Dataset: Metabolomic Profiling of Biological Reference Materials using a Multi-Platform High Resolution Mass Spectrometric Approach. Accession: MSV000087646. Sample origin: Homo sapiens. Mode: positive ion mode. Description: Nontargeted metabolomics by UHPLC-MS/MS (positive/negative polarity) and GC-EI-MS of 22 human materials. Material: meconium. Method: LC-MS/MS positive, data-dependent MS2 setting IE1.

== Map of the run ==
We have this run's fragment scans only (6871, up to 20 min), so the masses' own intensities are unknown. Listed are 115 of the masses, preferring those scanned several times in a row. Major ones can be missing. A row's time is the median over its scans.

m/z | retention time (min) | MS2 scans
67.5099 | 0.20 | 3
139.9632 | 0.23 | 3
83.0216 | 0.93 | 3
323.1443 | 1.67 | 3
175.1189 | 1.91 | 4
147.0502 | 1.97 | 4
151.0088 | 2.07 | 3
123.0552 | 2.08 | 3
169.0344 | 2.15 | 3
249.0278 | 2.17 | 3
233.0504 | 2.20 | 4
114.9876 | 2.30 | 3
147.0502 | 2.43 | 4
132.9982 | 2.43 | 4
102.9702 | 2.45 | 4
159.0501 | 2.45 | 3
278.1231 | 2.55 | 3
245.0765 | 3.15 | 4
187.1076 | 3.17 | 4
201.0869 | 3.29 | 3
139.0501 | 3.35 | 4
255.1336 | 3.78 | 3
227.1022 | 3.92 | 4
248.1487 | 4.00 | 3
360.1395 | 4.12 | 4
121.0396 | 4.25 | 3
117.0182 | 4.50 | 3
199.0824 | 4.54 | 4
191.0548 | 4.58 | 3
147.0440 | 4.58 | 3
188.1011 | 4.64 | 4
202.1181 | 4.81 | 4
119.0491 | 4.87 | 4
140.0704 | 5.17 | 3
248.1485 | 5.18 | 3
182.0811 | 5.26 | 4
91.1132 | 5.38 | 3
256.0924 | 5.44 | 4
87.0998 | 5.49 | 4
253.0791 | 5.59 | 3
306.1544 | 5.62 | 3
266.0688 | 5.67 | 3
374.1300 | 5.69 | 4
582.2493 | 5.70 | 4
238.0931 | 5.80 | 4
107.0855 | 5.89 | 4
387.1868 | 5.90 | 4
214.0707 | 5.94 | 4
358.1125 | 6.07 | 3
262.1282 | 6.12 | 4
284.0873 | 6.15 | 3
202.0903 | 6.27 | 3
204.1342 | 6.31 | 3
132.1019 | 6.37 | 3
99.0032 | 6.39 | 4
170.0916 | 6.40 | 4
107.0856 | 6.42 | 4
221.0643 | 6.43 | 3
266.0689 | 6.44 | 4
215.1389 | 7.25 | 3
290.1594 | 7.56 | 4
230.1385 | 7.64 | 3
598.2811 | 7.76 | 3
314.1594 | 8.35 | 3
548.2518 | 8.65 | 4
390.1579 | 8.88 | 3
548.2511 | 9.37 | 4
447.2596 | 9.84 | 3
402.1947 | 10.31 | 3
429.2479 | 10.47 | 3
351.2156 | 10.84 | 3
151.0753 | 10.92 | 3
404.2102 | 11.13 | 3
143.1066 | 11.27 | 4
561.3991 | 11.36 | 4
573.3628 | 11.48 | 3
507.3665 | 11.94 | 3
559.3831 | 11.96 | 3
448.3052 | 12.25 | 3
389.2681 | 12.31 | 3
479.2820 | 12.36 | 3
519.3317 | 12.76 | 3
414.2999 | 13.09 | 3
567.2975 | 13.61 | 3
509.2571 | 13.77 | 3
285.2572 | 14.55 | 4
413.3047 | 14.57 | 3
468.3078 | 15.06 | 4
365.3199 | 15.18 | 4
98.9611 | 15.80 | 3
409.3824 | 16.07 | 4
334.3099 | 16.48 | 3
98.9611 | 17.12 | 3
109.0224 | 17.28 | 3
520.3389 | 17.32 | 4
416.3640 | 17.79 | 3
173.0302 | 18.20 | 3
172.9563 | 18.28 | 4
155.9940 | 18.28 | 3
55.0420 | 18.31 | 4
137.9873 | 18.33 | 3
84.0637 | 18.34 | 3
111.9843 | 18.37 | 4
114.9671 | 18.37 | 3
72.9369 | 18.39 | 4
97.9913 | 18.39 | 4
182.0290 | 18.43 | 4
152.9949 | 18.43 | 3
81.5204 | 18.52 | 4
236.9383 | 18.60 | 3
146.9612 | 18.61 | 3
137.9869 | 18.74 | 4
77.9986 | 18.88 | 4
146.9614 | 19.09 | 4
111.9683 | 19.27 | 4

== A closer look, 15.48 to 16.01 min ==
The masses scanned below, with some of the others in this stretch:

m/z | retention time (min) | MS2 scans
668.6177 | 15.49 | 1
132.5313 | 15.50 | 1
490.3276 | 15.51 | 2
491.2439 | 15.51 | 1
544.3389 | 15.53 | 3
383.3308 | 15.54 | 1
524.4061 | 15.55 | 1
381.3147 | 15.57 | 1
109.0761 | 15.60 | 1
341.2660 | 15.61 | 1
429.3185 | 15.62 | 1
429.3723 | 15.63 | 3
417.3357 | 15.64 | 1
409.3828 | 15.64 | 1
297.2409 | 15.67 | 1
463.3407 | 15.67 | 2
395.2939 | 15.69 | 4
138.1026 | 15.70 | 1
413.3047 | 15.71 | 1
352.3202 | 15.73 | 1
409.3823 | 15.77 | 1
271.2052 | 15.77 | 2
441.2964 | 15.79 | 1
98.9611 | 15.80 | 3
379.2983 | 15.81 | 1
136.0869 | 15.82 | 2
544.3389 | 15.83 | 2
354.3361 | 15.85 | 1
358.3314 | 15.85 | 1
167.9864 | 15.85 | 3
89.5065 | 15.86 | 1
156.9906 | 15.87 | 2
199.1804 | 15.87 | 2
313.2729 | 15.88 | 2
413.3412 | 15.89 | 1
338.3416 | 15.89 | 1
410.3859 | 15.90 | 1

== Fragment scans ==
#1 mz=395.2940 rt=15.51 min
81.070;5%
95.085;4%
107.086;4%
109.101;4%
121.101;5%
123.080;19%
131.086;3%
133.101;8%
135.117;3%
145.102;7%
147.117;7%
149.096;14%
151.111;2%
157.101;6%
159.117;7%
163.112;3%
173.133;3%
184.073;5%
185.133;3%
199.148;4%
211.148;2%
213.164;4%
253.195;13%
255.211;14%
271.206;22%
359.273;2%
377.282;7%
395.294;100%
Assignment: Composition C27H39O2+; not identified further. (p = 1.00). Likely class: Steroids and steroid derivatives.
Fragment ions:
- 81.070 C6H9+
- 95.085 C7H11+
- 107.086 C8H11+
- 109.101 C8H13+
- 121.101 C9H13+
- 123.080 C8H11O+
- 131.086 C10H11+
- 133.101 C10H13+
- 135.117 C10H15+
- 145.102 C11H13+
- 147.117 C11H15+
- 149.096 C10H13O+
- 151.111 C10H15O+
- 157.101 C12H13+
- 159.117 C12H15+
- 163.112 C11H15O+
- 173.133 C13H17+
- 185.133 C14H17+
- 199.148 C15H19+
- 211.148 C16H19+
- 213.164 C16H21+
- 253.195 C19H25+
- 255.211 C19H27+
- 271.206 C19H27O+
- 359.273 C27H35+
- 377.282 C27H37O+
- 395.294 C27H39O2+ (precursor)

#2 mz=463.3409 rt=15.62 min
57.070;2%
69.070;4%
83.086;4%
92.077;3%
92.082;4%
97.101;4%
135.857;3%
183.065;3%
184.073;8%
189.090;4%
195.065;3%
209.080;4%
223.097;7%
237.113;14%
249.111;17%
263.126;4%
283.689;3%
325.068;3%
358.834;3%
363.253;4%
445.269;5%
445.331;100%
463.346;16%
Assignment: Composition C28H47O5+; not identified further. (p = 0.98).
Fragment ions:
- 223.097 C12H15O4+
- 237.113 C13H17O4+
- 249.111 C14H17O4+
- 445.331 C28H45O4+
- 463.346 C28H47O5+ (precursor)

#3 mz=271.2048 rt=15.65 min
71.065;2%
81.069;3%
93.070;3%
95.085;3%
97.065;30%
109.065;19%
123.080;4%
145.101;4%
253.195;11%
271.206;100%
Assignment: Ion formula probably C19H27O+. (p = 0.89). Likely class: Steroids and steroid derivatives.
Fragment ions:
- 81.069 C6H9+
- 93.070 C7H9+
- 95.085 C7H11+
- 97.065 C6H9O+
- 109.065 C7H9O+
- 123.080 C8H11O+
- 145.101 C11H13+
- 253.195 C19H25+
- 271.206 C19H27O+ (precursor)

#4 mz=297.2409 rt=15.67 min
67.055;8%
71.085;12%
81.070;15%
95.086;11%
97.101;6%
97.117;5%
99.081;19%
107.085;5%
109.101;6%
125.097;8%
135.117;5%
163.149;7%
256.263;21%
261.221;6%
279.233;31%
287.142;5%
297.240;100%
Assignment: Neutral losses: 2 H2O to 261.221. By mass alone: 135.117 C10H15+, 109.101 C8H13+, 107.085 C8H11+, 99.081 C6H11O+, 97.101 C7H13+, 95.086 C7H11+, 81.070 C6H9+, 71.085 C5H11+, 67.055 C5H7+.

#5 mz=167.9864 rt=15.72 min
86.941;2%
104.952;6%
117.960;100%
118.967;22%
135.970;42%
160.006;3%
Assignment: Reads as inorganic or metal-containing ion. (p = 0.80)

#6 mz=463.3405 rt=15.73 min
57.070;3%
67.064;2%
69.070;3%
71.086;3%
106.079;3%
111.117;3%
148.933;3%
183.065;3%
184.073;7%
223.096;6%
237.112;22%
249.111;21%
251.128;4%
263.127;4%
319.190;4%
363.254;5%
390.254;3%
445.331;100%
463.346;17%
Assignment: Composition C28H47O5+; not identified further. (p = 0.98).
Fragment ions:
- 223.096 C12H15O4+
- 237.112 C13H17O4+
- 249.111 C14H17O4+
- 251.128 C14H19O4+
- 263.127 C15H19O4+
- 319.190 C19H27O4+
- 363.254 C22H35O4+
- 445.331 C28H45O4+
- 463.346 C28H47O5+ (precursor)

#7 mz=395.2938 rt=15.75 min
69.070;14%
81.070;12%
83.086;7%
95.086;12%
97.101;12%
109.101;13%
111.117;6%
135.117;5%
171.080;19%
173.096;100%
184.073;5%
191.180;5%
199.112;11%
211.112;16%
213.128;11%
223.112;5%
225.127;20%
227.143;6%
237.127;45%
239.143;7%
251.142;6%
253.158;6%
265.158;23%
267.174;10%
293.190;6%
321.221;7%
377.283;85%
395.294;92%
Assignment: Composition C27H39O2+; not identified further. (p = 0.99).
Fragment ions:
- 69.070 C5H9+
- 81.070 C6H9+
- 83.086 C6H11+
- 95.086 C7H11+
- 97.101 C7H13+
- 109.101 C8H13+
- 111.117 C8H15+
- 135.117 C10H15+
- 171.080 C12H11O+
- 173.096 C12H13O+
- 191.180 C14H23+
- 199.112 C14H15O+
- 211.112 C15H15O+
- 213.128 C15H17O+
- 223.112 C16H15O+
- 225.127 C16H17O+
- 227.143 C16H19O+
- 237.127 C17H17O+
- 239.143 C17H19O+
- 251.142 C18H19O+
- 253.158 C18H21O+
- 265.158 C19H21O+
- 267.174 C19H23O+
- 293.190 C21H25O+
- 321.221 C23H29O+
- 377.283 C27H37O+
- 395.294 C27H39O2+ (precursor)

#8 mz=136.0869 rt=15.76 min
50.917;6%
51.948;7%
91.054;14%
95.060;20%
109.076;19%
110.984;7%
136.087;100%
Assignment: Composition C7H10N3+; not identified further. (p = 1.00).
Fragment ions:
- 95.060 C5H7N2+
- 109.076 C6H9N2+
- 136.087 C7H10N3+ (precursor)

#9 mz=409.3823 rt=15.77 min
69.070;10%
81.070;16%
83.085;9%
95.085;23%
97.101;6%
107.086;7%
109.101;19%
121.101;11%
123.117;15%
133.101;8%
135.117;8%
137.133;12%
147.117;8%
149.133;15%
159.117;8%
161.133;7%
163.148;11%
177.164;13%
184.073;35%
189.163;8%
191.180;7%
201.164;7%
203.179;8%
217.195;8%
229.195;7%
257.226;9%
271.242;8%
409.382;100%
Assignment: By mass alone: 163.148 C12H19+, 161.133 C12H17+, 159.117 C12H15+, 149.133 C11H17+, 147.117 C11H15+, 137.133 C10H17+, 135.117 C10H15+, 133.101 C10H13+, 123.117 C9H15+, 121.101 C9H13+, 109.101 C8H13+, 107.086 C8H11+, 97.101 C7H13+, 95.085 C7H11+, 83.085 C6H11+, 81.070 C6H9+, 69.070 C5H9+.

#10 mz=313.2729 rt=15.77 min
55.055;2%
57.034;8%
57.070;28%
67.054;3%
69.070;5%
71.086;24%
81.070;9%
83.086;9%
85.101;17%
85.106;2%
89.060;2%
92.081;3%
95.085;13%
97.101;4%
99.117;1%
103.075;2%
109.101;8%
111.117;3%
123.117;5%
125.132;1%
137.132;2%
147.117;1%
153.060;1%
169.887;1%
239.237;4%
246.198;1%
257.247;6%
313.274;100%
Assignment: Composition C19H37O3+; not identified further. (p = 1.00). Likely class: Glycerolipids.
Fragment ions:
- 55.055 C4H7+
- 57.034 C3H5O+
- 57.070 C4H9+
- 67.054 C5H7+
- 69.070 C5H9+
- 71.086 C5H11+
- 81.070 C6H9+
- 83.086 C6H11+
- 85.101 C6H13+
- 95.085 C7H11+
- 97.101 C7H13+
- 99.117 C7H15+
- 103.075 C5H11O2+
- 109.101 C8H13+
- 111.117 C8H15+
- 123.117 C9H15+
- 125.132 C9H17+
- 137.132 C10H17+
- 147.117 C11H15+
- 239.237 C16H31O+
- 257.247 C16H33O2+
- 313.274 C19H37O3+ (precursor)

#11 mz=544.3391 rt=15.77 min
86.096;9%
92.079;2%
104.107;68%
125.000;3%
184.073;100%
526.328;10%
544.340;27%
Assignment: Fragments are those of a lysophosphatidylcholine. Mass fits LPC 20:4, C28H50NO7P, as [M+H]+.
Fragment ions:
- 86.096 C5H12N+
- 104.107 C5H14NO+
- 184.073 C5H15NO4P+
- 526.328 C28H49NO6P+
- 544.340 C28H51NO7P+ (precursor)

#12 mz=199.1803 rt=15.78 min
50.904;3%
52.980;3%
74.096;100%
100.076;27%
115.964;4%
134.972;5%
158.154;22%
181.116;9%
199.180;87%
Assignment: Likely formula C11H22N2O ([M+H]+, ion C11H23N2O+). (p = 0.83).
Candidates for C11H22N2O [M+H]+, with the chance of each:
- 3-cyclohexyl-1,1-diethylurea, CCN(CC)C(=O)NC1CCCCC1 19%
- not listed 81%
Fragment ions:
- 74.096 C4H12N+
- 100.076 C5H10NO+
- 158.154 C9H20NO+
- 199.180 C11H23N2O+ (precursor)

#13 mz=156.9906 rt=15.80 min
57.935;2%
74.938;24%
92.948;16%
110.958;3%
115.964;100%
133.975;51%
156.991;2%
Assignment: Reads as inorganic or metal-containing ion. (p = 0.80)

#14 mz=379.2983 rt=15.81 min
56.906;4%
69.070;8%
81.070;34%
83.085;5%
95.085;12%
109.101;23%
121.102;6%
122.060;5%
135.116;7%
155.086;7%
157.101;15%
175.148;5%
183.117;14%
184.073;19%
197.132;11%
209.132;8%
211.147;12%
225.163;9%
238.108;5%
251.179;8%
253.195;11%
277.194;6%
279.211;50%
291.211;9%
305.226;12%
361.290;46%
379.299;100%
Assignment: Precursor ion composition C27H39O+; no structure assigned.
Fragment ions:
- 69.070 C5H9+
- 81.070 C6H9+
- 83.085 C6H11+
- 95.085 C7H11+
- 109.101 C8H13+
- 121.102 C9H13+
- 135.116 C10H15+
- 155.086 C12H11+
- 157.101 C12H13+
- 175.148 C13H19+
- 183.117 C14H15+
- 197.132 C15H17+
- 209.132 C16H17+
- 225.163 C17H21+
- 251.179 C19H23+
- 253.195 C19H25+
- 279.211 C21H27+
- 291.211 C22H27+
- 305.226 C23H29+
- 361.290 C27H37+
- 379.299 C27H39O+ (precursor)

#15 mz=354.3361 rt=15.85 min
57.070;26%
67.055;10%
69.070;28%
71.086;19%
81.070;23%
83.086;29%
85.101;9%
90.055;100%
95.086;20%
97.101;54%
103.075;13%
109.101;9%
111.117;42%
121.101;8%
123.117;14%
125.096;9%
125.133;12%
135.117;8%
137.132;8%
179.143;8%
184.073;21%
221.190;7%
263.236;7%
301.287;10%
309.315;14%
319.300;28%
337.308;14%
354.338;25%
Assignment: Composition C22H44NO2+; not identified further. (p = 1.00).
Fragment ions:
- 57.070 C4H9+
- 67.055 C5H7+
- 69.070 C5H9+
- 71.086 C5H11+
- 81.070 C6H9+
- 83.086 C6H11+
- 85.101 C6H13+
- 90.055 C3H8NO2+
- 95.086 C7H11+
- 97.101 C7H13+
- 103.075 C5H11O2+
- 109.101 C8H13+
- 111.117 C8H15+
- 121.101 C9H13+
- 123.117 C9H15+
- 125.096 C8H13O+
- 125.133 C9H17+
- 135.117 C10H15+
- 137.132 C10H17+
- 179.143 C12H19O+
- 309.315 C21H41O+
- 319.300 C22H39O+
- 354.338 C22H44NO2+ (precursor)

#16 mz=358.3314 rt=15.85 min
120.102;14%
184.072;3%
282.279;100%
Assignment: Likely formula C21H43NO3 ([M+H]+, ion C21H44NO3+). (p = 0.92).
Candidates for C21H43NO3 [M+H]+, with the chance of each:
- CCCCCCCCCCCCCCCC(=O)NCCOCCOC (in silico) 14%
- not listed 86%
Fragment ions:
- 120.102 C5H14NO2+
- 282.279 C18H36NO+

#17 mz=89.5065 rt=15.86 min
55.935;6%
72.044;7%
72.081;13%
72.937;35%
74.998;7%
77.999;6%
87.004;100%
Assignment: No annotation.

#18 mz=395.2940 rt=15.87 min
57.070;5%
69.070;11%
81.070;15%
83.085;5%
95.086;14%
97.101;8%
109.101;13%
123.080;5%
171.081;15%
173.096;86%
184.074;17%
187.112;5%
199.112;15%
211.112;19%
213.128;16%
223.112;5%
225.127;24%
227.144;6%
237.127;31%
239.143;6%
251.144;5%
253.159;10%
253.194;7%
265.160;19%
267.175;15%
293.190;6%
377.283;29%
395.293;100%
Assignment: Composition C27H39O2+; not identified further. (p = 0.99).
Fragment ions:
- 57.070 C4H9+
- 69.070 C5H9+
- 81.070 C6H9+
- 83.085 C6H11+
- 95.086 C7H11+
- 97.101 C7H13+
- 109.101 C8H13+
- 123.080 C8H11O+
- 171.081 C12H11O+
- 173.096 C12H13O+
- 187.112 C13H15O+
- 199.112 C14H15O+
- 211.112 C15H15O+
- 213.128 C15H17O+
- 223.112 C16H15O+
- 225.127 C16H17O+
- 227.144 C16H19O+
- 237.127 C17H17O+
- 239.143 C17H19O+
- 251.144 C18H19O+
- 253.159 C18H21O+
- 253.194 C19H25+
- 265.160 C19H21O+
- 267.175 C19H23O+
- 293.190 C21H25O+
- 377.283 C27H37O+
- 395.293 C27H39O2+ (precursor)

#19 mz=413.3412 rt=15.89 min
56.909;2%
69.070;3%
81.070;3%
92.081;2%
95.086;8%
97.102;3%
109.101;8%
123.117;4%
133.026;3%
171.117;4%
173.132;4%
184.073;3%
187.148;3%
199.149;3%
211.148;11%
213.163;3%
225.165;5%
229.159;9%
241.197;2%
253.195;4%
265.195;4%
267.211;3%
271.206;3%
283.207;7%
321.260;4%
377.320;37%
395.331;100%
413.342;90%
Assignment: Composition C28H45O2+; not identified further. (p = 0.98). Likely class: Steroids and steroid derivatives.
Fragment ions:
- 95.086 C7H11+
- 109.101 C8H13+
- 171.117 C13H15+
- 211.148 C16H19+
- 225.165 C17H21+
- 229.159 C16H21O+
- 377.320 C28H41+
- 395.331 C28H43O+
- 413.342 C28H45O2+ (precursor)

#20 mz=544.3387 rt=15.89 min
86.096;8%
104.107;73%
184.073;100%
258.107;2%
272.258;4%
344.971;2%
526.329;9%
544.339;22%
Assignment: lysophosphatidylcholine; LPC 20:4; C28H50NO7P; [M+H]+. The chain is known only by its carbons and double bonds.
Fragment ions:
- 86.096 C5H12N+
- 104.107 C5H14NO+
- 184.073 C5H15NO4P+
- 526.329 C28H49NO6P+
- 544.339 C28H51NO7P+ (precursor)

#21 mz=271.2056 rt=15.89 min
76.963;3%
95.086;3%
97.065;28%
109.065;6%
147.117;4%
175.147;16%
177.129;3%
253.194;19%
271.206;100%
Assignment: Composition C19H27O+; not identified further. (p = 1.00). Likely class: Steroids and steroid derivatives.
Fragment ions:
- 95.086 C7H11+
- 97.065 C6H9O+
- 109.065 C7H9O+
- 147.117 C11H15+
- 175.147 C13H19+
- 253.194 C19H25+
- 271.206 C19H27O+ (precursor)

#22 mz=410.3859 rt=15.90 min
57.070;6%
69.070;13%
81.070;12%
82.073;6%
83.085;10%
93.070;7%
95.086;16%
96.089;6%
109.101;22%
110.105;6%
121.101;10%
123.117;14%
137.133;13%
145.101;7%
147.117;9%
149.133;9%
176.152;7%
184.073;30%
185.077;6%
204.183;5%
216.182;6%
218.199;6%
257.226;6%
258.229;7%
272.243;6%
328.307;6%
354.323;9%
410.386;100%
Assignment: Neutral losses: C4H8 to 354.323. By mass alone: 147.117 C11H15+, 145.101 C11H13+, 137.133 C10H17+, 123.117 C9H15+, 121.101 C9H13+, 109.101 C8H13+, 95.086 C7H11+, 93.070 C7H9+, 83.085 C6H11+, 81.070 C6H9+, 69.070 C5H9+, 57.070 C4H9+.

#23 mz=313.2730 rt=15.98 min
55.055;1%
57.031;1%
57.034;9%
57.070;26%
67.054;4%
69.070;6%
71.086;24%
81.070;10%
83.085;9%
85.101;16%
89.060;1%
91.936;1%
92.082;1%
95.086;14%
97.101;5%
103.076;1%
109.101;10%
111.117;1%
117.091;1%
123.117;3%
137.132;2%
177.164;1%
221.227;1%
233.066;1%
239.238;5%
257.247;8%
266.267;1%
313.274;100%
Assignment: Composition C19H37O3+; not identified further. (p = 1.00). Likely class: Glycerolipids.
Fragment ions:
- 55.055 C4H7+
- 57.034 C3H5O+
- 57.070 C4H9+
- 67.054 C5H7+
- 69.070 C5H9+
- 71.086 C5H11+
- 81.070 C6H9+
- 83.085 C6H11+
- 85.101 C6H13+
- 95.086 C7H11+
- 97.101 C7H13+
- 103.076 C5H11O2+
- 109.101 C8H13+
- 111.117 C8H15+
- 117.091 C6H13O2+
- 123.117 C9H15+
- 137.132 C10H17+
- 257.247 C16H33O2+
- 313.274 C19H37O3+ (precursor)

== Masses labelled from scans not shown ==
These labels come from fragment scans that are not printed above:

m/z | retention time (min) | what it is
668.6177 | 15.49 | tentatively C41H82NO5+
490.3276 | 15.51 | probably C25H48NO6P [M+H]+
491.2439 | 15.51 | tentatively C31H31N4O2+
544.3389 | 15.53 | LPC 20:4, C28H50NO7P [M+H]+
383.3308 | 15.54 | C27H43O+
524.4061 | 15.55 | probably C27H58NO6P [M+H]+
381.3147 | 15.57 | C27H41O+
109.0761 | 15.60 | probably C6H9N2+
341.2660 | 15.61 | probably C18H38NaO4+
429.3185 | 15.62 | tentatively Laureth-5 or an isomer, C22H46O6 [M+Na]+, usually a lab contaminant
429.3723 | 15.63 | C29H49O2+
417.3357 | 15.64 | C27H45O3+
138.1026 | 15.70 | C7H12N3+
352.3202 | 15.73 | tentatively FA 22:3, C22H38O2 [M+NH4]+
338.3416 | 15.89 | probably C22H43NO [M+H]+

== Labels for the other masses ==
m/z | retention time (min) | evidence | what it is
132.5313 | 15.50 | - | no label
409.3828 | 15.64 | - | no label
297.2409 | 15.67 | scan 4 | no label
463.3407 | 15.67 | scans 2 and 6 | C28H47O5+
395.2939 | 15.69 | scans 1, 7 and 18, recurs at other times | C27H39O2+ (perhaps background, or a peak's tail)
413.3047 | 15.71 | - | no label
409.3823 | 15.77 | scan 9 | no label
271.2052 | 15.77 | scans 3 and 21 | tentatively C19H27O+
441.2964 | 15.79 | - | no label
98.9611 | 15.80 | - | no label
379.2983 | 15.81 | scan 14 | C27H39O+
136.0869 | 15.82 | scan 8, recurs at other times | C7H10N3+ (perhaps background, or a peak's tail)
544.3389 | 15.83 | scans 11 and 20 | LPC 20:4, C28H50NO7P [M+H]+
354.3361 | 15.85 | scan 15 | C22H44NO2+
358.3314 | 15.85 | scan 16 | probably C21H43NO3 [M+H]+
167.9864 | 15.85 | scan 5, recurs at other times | probably an inorganic or metal-containing ion (perhaps background, or a peak's tail)
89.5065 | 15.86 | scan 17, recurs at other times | no label (perhaps background, or a peak's tail)
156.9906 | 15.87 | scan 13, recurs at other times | probably an inorganic or metal-containing ion (perhaps background, or a peak's tail)
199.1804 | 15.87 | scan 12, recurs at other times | probably C11H22N2O [M+H]+ (perhaps background, or a peak's tail)
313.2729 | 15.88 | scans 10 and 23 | C19H37O3+
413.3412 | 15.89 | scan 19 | C28H45O2+
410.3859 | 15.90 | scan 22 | no label